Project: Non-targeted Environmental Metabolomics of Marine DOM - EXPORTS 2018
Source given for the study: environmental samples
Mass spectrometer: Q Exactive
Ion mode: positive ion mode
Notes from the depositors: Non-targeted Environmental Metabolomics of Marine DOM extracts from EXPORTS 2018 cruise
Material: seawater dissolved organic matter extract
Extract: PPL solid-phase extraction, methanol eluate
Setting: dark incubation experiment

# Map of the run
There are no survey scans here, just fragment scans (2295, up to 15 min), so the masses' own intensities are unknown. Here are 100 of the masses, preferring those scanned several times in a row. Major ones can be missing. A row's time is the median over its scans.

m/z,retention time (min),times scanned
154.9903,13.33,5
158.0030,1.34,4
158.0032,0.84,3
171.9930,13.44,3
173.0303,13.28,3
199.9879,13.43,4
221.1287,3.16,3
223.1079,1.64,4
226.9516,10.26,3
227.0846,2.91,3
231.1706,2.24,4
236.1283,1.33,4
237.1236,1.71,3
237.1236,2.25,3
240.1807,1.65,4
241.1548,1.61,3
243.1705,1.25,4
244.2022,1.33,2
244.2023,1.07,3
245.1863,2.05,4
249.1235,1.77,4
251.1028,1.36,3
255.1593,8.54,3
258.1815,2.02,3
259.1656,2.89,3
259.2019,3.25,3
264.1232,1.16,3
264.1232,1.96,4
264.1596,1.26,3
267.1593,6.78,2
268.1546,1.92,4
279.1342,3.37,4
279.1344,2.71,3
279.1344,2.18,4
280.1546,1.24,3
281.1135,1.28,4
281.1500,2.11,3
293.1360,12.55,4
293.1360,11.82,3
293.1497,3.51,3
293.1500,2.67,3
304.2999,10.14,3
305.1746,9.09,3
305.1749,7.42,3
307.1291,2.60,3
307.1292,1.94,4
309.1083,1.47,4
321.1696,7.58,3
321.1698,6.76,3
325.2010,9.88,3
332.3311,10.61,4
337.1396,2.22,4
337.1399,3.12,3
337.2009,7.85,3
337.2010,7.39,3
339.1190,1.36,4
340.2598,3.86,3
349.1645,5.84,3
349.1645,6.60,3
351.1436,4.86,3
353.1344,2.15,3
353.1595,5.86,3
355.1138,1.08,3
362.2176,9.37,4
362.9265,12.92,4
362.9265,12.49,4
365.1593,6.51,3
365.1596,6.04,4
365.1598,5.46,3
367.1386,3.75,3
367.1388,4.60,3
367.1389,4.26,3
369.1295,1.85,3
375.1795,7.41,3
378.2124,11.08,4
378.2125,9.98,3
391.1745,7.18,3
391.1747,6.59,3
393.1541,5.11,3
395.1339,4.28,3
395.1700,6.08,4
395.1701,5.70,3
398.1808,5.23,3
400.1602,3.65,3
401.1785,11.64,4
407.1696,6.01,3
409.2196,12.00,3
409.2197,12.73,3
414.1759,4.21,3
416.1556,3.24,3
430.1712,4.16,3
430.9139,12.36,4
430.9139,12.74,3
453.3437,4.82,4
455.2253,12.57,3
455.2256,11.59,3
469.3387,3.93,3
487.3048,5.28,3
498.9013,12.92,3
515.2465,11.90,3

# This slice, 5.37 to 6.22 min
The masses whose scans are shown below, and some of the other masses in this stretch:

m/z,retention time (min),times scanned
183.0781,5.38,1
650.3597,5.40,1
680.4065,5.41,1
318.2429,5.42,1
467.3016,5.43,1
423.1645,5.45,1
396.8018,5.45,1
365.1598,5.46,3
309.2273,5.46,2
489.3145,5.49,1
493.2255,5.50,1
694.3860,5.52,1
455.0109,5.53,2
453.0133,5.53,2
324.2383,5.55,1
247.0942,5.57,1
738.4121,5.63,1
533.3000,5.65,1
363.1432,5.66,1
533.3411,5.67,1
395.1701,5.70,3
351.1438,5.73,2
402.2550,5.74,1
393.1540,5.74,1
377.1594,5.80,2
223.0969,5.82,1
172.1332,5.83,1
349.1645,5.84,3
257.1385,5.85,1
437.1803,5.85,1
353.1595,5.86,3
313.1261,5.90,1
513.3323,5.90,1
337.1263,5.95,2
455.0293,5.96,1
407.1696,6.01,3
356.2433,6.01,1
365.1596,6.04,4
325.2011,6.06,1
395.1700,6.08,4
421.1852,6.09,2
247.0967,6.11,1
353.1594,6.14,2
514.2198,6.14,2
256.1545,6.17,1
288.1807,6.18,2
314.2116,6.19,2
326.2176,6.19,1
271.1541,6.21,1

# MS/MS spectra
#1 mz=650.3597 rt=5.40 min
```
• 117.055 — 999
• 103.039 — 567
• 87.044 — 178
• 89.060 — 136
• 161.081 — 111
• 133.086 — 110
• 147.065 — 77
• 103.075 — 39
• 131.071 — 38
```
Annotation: Likely COC(=O)COCCOCCOCCOCCOCCOCCOCCOCCOCCOCCOCCOCC(=O)O (C27H52O16, [M+NH4]+). Class: Carboxylic acids and derivatives.
Ranked candidates for C27H52O16 [M+NH4]+: COC(=O)COCCOCCOCCOCCOCCOCCOCCOCCOCCOCCOCCOCC(=O)O 0.71 | none of these 0.29
Peak formulas, by exact mass: 87.044: C4H7O2+ | 89.060: C4H9O2+ | 103.039: C4H7O3+ | 117.055: C5H9O3+ (piece *CCOCC(=O)OC) | 133.086: C6H13O3+ | 147.065: C6H11O4+ | 161.081: C7H13O4+ (piece *CCOCCOCC(=O)OC)

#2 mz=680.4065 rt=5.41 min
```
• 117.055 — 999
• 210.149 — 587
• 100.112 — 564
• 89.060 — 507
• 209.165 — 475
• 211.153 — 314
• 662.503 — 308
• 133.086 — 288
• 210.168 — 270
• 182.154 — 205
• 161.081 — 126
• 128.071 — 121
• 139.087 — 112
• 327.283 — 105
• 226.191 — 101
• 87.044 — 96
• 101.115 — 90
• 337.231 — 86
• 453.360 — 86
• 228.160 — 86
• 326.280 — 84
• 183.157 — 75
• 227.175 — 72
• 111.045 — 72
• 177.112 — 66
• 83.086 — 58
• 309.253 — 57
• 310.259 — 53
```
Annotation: Tentative composition C29H62NO16+.
Peak formulas, by exact mass: 83.086: C6H11+ | 87.044: C4H7O2+ | 89.060: C4H9O2+ | 111.045: C6H7O2+ | 117.055: C5H9O3+ | 133.086: C6H13O3+ | 161.081: C7H13O4+ | 177.112: C8H17O4+ | 182.154: C11H20NO+ | 210.149: C12H20NO2+ | 228.160: C12H22NO3+

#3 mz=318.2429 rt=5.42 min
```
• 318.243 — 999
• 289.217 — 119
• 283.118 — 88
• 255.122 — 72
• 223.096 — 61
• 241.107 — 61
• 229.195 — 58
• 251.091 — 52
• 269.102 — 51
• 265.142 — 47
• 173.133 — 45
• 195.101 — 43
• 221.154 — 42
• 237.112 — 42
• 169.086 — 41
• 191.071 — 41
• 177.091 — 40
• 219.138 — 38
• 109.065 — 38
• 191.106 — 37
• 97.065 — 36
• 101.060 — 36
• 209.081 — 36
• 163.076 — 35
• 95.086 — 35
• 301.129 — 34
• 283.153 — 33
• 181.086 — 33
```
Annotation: Tentative composition C20H32NO2+.

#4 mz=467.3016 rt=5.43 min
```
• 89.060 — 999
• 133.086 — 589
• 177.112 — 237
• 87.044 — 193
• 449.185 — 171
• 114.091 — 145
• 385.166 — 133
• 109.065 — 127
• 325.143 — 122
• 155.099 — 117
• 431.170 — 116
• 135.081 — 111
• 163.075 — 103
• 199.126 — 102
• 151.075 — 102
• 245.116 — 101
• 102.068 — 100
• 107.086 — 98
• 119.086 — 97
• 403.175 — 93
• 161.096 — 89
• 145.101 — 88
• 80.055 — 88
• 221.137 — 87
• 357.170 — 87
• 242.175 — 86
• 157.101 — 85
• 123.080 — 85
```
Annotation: Low-mass fragments fit 157.101 C12H13+, 151.075 C9H11O2+, 145.101 C11H13+, 135.081 C9H11O+, 133.086 C6H13O3+, 119.086 C9H11+, 114.091 C6H12NO+, 109.065 C7H9O+, 107.086 C8H11+, 89.060 C4H9O2+, 87.044 C4H7O2+. Often a marker: 133.086 (polyethylene glycol unit), 89.060 (polyethylene glycol unit); isomers are possible. Formula: undetermined. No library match.

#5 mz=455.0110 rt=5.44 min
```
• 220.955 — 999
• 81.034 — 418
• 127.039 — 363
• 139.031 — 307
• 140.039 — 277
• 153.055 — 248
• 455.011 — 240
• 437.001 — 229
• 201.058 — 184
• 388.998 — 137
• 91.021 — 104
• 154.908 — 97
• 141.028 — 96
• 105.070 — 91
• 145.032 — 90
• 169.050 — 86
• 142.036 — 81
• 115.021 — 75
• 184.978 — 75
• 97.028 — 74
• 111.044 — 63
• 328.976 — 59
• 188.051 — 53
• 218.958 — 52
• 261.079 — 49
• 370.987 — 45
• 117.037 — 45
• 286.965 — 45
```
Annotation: Precursor loses H2O to 437.001. Low-mass fragments fit 169.050 C8H9O4+, 153.055 C8H9O3+, 127.039 C6H7O3+, 111.044 C6H7O2+, 105.070 C8H9+, 97.028 C5H5O2+, 81.034 C5H5O+. Formula: undetermined. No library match.

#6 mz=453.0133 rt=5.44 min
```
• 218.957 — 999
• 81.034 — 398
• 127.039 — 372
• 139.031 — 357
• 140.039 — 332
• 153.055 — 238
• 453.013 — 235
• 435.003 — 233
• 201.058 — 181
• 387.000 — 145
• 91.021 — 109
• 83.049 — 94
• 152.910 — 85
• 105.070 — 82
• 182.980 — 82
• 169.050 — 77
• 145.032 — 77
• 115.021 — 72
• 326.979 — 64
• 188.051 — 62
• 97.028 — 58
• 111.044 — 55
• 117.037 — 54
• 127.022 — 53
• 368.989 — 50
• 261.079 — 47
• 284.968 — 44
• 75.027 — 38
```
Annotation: Precursor loses H2O to 435.003. Low-mass fragments fit 169.050 C8H9O4+, 153.055 C8H9O3+, 127.039 C6H7O3+, 111.044 C6H7O2+, 105.070 C8H9+, 97.028 C5H5O2+, 83.049 C5H7O+, 81.034 C5H5O+. Formula: undetermined. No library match.

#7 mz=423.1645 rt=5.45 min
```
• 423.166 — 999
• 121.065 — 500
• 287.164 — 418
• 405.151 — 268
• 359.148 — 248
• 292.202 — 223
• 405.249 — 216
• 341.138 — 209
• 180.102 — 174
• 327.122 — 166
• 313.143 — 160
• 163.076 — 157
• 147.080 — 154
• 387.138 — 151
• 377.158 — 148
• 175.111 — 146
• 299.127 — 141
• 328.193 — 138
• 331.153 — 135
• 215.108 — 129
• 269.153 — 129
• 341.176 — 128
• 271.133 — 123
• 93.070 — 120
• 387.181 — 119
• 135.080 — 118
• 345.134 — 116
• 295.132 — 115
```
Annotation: Tentative composition C21H27O9+.
Peak formulas, by exact mass: 93.070: C7H9+ | 121.065: C8H9O+ | 135.080: C9H11O+ | 147.080: C10H11O+ | 163.076: C10H11O2+ | 175.111: C12H15O+ | 215.108: C14H15O2+ | 269.153: C18H21O2+ | 271.133: C17H19O3+ | 287.164: C18H23O3+ | 313.143: C19H21O4+ | 331.153: C19H23O5+ | 341.138: C20H21O5+ | 345.134: C19H21O6+ | 423.166: precursor

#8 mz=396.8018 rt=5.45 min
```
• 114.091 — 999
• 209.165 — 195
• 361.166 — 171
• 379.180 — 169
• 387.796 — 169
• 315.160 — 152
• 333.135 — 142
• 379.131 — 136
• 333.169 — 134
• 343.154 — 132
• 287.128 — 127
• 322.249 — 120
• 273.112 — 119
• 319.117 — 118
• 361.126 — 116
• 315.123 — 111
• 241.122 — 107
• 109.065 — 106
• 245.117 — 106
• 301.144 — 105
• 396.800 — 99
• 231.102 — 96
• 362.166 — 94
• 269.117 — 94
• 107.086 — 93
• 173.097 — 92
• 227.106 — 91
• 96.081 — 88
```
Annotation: Low-mass fragments fit 114.091 C6H12NO+, 109.065 C7H9O+, 107.086 C8H11+, 96.081 C6H10N+. Formula: undetermined. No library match.

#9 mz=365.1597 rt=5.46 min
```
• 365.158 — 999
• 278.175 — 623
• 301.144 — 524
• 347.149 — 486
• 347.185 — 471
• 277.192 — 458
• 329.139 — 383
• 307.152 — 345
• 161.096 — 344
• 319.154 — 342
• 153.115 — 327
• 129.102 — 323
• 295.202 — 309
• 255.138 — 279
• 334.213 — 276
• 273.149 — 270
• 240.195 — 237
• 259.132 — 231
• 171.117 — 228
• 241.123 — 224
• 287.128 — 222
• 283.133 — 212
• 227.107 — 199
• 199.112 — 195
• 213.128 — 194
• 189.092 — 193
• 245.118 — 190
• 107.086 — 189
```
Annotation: Precursor loses H2O to 347.149, 2 H2O to 329.139, CH2O2 to 319.154, CH2O2 + H2O to 301.144. Low-mass fragments fit 171.117 C13H15+, 129.102 C6H13N2O+, 107.086 C8H11+. Formula: undetermined. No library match.

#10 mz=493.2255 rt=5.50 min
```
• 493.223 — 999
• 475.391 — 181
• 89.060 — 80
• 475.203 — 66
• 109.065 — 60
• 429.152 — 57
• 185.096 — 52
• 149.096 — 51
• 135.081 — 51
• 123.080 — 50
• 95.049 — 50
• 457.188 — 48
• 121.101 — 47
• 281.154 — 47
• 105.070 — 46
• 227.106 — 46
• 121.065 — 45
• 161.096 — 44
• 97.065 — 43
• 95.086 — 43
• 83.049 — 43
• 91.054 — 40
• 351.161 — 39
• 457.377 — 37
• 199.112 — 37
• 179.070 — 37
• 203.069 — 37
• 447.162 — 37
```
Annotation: Low-mass fragments fit 149.096 C10H13O+, 135.081 C9H11O+, 121.101 C9H13+, 121.065 C8H9O+, 109.065 C7H9O+, 105.070 C8H9+, 97.065 C6H9O+, 95.086 C7H11+, 95.049 C6H7O+, 91.054 C7H7+, 89.060 C4H9O2+, 83.049 C5H7O+. Often a marker: 91.054 (benzyl or tropylium), 89.060 (polyethylene glycol unit); isomers are possible. Formula: undetermined. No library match.

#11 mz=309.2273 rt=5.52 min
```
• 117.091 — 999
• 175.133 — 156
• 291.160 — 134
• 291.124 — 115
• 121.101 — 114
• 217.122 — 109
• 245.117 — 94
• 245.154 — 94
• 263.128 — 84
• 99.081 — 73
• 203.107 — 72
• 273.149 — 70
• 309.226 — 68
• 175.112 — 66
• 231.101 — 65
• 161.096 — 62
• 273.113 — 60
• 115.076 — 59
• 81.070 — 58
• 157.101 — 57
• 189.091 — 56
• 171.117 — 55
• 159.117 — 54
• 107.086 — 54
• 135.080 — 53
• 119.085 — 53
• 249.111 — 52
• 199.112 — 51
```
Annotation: Tentative composition C15H33O6+.
Ranked candidates for C15H32O6 [M+H]+: PPG (5), CC(O)COC(C)COC(C)COC(C)COC(C)CO 0.15 | CC(O)COC(C)COCC(C)OCC(C)OCC(C)O 0.04 | CC(O)COCC(C)OC(C)COCC(C)OC(C)CO 0.04 | none of these 0.77
Peak formulas, by exact mass: 81.070: C6H9+ | 99.081: C6H11O+ | 107.086: C8H11+ | 115.076: C6H11O2+ | 117.091: C6H13O2+ | 119.085: C9H11+ | 121.101: C9H13+ | 135.080: C9H11O+ | 157.101: C12H13+ | 159.117: C12H15+ | 161.096: C11H13O+ | 175.133: C9H19O3+ | 309.226: precursor

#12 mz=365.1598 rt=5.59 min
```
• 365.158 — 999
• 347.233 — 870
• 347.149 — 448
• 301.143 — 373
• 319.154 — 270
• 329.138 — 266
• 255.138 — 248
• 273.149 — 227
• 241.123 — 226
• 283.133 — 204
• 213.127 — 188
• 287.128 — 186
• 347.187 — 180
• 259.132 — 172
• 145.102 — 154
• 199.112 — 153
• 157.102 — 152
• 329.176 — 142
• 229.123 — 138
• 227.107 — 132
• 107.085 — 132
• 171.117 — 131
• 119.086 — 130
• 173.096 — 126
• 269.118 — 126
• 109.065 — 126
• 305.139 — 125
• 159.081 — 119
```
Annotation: C19H25O7+; most likely C19H24O7 as [M+H]+. No structure assigned.
Peak formulas, by exact mass: 107.085: C8H11+ | 109.065: C7H9O+ | 119.086: C9H11+ | 145.102: C11H13+ | 157.102: C12H13+ | 159.081: C11H11O+ | 171.117: C13H15+ | 173.096: C12H13O+ | 199.112: C14H15O+ | 213.127: C15H17O+ | 227.107: C15H15O2+ | 229.123: C15H17O2+ | 241.123: C16H17O2+ | 255.138: C17H19O2+ | 259.132: C16H19O3+ | 269.118: C17H17O3+ | 273.149: C17H21O3+ | 283.133: C18H19O3+ | 287.128: C17H19O4+ | 301.143: C18H21O4+ | 305.139: C17H21O5+ | 319.154: C18H23O5+ | 329.138: C19H21O5+ | 347.149: C19H23O6+ | 365.158: precursor

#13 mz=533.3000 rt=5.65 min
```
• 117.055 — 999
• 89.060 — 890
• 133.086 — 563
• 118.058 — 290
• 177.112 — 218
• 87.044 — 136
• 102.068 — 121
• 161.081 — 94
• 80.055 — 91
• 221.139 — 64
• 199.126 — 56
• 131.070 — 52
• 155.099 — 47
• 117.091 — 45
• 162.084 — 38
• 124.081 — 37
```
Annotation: Tentative composition C22H46NO13+. What was isolated is the M+1 isotope of that ion.

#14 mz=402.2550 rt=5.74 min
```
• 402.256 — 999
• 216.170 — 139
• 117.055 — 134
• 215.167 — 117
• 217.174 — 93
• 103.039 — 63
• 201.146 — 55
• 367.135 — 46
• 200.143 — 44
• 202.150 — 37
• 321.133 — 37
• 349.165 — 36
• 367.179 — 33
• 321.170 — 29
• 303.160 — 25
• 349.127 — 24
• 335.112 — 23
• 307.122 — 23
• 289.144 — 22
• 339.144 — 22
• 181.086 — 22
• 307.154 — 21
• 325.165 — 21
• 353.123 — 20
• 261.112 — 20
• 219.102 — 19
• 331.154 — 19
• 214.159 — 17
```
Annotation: Low-mass fragments fit 117.055 C5H9O3+, 103.039 C4H7O3+. Formula: undetermined. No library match.

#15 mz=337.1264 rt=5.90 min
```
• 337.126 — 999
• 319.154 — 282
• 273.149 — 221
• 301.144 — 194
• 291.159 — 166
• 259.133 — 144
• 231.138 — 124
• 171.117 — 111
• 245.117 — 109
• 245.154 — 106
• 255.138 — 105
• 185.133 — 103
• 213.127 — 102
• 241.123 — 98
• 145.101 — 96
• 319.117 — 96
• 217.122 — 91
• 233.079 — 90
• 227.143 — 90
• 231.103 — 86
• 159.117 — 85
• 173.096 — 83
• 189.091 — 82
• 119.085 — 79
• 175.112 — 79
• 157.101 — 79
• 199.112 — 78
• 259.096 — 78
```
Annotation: Likely calcium adduct ion: CaC15H25N2O2S+.

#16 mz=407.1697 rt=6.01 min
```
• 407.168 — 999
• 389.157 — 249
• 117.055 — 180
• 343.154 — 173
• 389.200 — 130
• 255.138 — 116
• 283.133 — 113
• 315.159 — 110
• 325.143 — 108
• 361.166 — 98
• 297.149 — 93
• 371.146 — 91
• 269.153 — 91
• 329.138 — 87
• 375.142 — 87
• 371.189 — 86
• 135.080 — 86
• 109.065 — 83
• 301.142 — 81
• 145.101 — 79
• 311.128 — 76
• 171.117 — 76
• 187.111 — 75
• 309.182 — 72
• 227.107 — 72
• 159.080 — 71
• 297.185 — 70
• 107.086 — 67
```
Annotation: The ion is C21H27O8+.
Peak formulas, by exact mass: 107.086: C8H11+ | 109.065: C7H9O+ | 117.055: C5H9O3+ | 135.080: C9H11O+ | 145.101: C11H13+ | 159.080: C11H11O+ | 171.117: C13H15+ | 187.111: C13H15O+ | 227.107: C15H15O2+ | 255.138: C17H19O2+ | 269.153: C18H21O2+ | 283.133: C18H19O3+ | 297.149: C19H21O3+ | 311.128: C19H19O4+ | 315.159: C19H23O4+ | 325.143: C20H21O4+ | 329.138: C19H21O5+ | 343.154: C20H23O5+ | 361.166: C20H25O6+ | 407.168: precursor

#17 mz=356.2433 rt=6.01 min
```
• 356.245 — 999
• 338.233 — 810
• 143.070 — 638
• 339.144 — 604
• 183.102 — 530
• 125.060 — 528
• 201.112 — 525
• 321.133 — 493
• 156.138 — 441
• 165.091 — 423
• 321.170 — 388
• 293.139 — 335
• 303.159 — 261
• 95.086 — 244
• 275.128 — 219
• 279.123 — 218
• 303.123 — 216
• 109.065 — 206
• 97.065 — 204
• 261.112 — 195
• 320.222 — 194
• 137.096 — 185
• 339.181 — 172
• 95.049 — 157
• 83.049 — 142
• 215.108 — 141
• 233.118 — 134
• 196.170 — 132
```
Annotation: The ion is C19H34NO5+.
Peak formulas, by exact mass: 83.049: C5H7O+ | 95.049: C6H7O+ | 95.086: C7H11+ | 97.065: C6H9O+ | 109.065: C7H9O+ | 125.060: C7H9O2+ | 137.096: C9H13O+ | 143.070: C7H11O3+ | 156.138: C9H18NO+ | 165.091: C10H13O2+ | 183.102: C10H15O3+ | 196.170: C12H22NO+ | 201.112: C10H17O4+ | 320.222: C19H30NO3+ | 338.233: C19H32NO4+ | 356.245: precursor

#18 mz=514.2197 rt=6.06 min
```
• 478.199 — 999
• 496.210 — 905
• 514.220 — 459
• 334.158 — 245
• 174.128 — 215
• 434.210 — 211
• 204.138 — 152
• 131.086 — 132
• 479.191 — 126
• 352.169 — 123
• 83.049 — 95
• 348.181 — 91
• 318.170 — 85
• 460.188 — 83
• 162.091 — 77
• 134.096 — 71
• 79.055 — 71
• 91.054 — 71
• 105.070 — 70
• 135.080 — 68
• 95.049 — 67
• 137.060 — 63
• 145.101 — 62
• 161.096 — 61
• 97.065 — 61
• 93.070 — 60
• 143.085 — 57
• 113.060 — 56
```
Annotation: Best formula C24H28FN7O5 as [M+H]+; not identified further.
Peak formulas, by exact mass: 83.049: C5H7O+ | 91.054: C7H7+ | 93.070: C7H9+ | 95.049: C6H7O+ | 97.065: C6H9O+ | 105.070: C8H9+ | 113.060: C6H9O2+ | 131.086: C10H11+ | 134.096: C9H12N+ | 135.080: C9H11O+ | 137.060: C8H9O2+ | 143.085: C11H11+ | 145.101: C11H13+ | 161.096: C11H13O+ | 162.091: C10H12NO+ | 174.128: C12H16N+ | 318.170: C18H24NO4+ | 334.158: C19H23FO4+• | 352.169: C18H19FN7+ | 478.199: C24H25FN7O3+ | 496.210: C24H27FN7O4+ | 514.220: precursor

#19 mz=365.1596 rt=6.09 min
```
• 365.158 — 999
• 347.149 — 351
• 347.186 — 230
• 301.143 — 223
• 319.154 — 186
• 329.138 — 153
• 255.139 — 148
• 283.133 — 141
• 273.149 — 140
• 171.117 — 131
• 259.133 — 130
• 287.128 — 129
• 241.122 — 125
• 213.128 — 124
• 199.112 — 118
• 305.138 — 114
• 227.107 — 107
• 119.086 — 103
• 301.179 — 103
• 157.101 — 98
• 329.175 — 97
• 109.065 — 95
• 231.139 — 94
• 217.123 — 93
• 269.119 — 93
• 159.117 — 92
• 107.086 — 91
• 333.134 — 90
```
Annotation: C19H25O7+; most likely C19H24O7 as [M+H]+. No structure assigned.
Peak formulas, by exact mass: 107.086: C8H11+ | 109.065: C7H9O+ | 119.086: C9H11+ | 157.101: C12H13+ | 159.117: C12H15+ | 171.117: C13H15+ | 199.112: C14H15O+ | 213.128: C15H17O+ | 217.123: C14H17O2+ | 227.107: C15H15O2+ | 231.139: C15H19O2+ | 241.122: C16H17O2+ | 255.139: C17H19O2+ | 259.133: C16H19O3+ | 273.149: C17H21O3+ | 283.133: C18H19O3+ | 287.128: C17H19O4+ | 301.143: C18H21O4+ | 305.138: C17H21O5+ | 319.154: C18H23O5+ | 329.138: C19H21O5+ | 333.134: C18H21O6+ | 347.149: C19H23O6+ | 365.158: precursor

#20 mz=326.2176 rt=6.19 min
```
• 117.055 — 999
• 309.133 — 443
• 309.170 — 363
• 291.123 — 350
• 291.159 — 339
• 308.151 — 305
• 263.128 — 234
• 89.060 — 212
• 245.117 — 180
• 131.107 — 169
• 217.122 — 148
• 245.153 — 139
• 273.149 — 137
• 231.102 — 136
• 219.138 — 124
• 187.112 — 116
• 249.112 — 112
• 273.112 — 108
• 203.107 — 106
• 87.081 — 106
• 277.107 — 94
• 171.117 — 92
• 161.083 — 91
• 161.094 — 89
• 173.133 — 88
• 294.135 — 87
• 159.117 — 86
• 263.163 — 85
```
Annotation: Low-mass fragments fit 131.107 C7H15O2+, 117.055 C5H9O3+, 89.060 C4H9O2+, 87.081 C5H11O+. Often a marker: 89.060 (polyethylene glycol unit); isomers are possible. Formula: undetermined. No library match.

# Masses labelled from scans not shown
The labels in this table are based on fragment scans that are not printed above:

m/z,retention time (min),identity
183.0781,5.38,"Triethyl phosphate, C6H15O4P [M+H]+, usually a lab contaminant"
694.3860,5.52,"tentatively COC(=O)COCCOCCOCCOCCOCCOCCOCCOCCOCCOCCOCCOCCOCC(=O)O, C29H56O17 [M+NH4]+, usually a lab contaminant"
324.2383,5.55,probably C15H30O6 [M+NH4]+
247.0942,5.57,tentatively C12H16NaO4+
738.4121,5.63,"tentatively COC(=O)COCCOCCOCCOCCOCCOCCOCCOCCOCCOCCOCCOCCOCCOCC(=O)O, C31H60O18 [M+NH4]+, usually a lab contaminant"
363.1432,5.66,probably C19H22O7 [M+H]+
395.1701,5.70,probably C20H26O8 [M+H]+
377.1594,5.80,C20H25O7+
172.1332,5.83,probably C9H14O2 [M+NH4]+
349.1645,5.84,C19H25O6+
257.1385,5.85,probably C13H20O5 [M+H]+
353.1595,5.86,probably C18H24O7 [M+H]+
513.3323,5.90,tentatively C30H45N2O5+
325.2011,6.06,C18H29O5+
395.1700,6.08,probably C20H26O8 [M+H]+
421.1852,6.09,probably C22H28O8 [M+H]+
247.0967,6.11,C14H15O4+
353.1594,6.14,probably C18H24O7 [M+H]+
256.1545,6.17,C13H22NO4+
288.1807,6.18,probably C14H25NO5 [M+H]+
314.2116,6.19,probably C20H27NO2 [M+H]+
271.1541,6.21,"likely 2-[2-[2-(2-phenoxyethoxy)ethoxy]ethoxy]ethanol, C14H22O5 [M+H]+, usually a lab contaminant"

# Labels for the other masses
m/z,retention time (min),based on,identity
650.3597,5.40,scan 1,"likely COC(=O)COCCOCCOCCOCCOCCOCCOCCOCCOCCOCCOCCOCC(=O)O, C27H52O16 [M+NH4]+, usually a lab contaminant"
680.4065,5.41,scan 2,"tentatively C29H62NO16+, in a PEG-type series, so probably a contaminant"
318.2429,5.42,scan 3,tentatively C20H32NO2+
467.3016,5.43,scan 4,unknown
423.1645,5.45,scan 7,tentatively C21H27O9+
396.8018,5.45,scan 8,unknown
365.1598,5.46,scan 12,probably C19H24O7 [M+H]+
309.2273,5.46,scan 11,tentatively C15H33O6+
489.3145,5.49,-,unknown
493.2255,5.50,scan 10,unknown
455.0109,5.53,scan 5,unknown
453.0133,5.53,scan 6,unknown
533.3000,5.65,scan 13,perhaps an isotope peak of C22H46NO13+
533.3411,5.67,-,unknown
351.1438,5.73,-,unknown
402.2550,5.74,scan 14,unknown
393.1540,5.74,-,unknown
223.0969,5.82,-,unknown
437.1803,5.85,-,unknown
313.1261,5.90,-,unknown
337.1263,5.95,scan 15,probably a calcium adduct ion
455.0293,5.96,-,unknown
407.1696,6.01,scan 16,C21H27O8+
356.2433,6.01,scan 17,C19H34NO5+
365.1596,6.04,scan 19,probably C19H24O7 [M+H]+
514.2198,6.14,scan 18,probably C24H28FN7O5 [M+H]+
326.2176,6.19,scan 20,unknown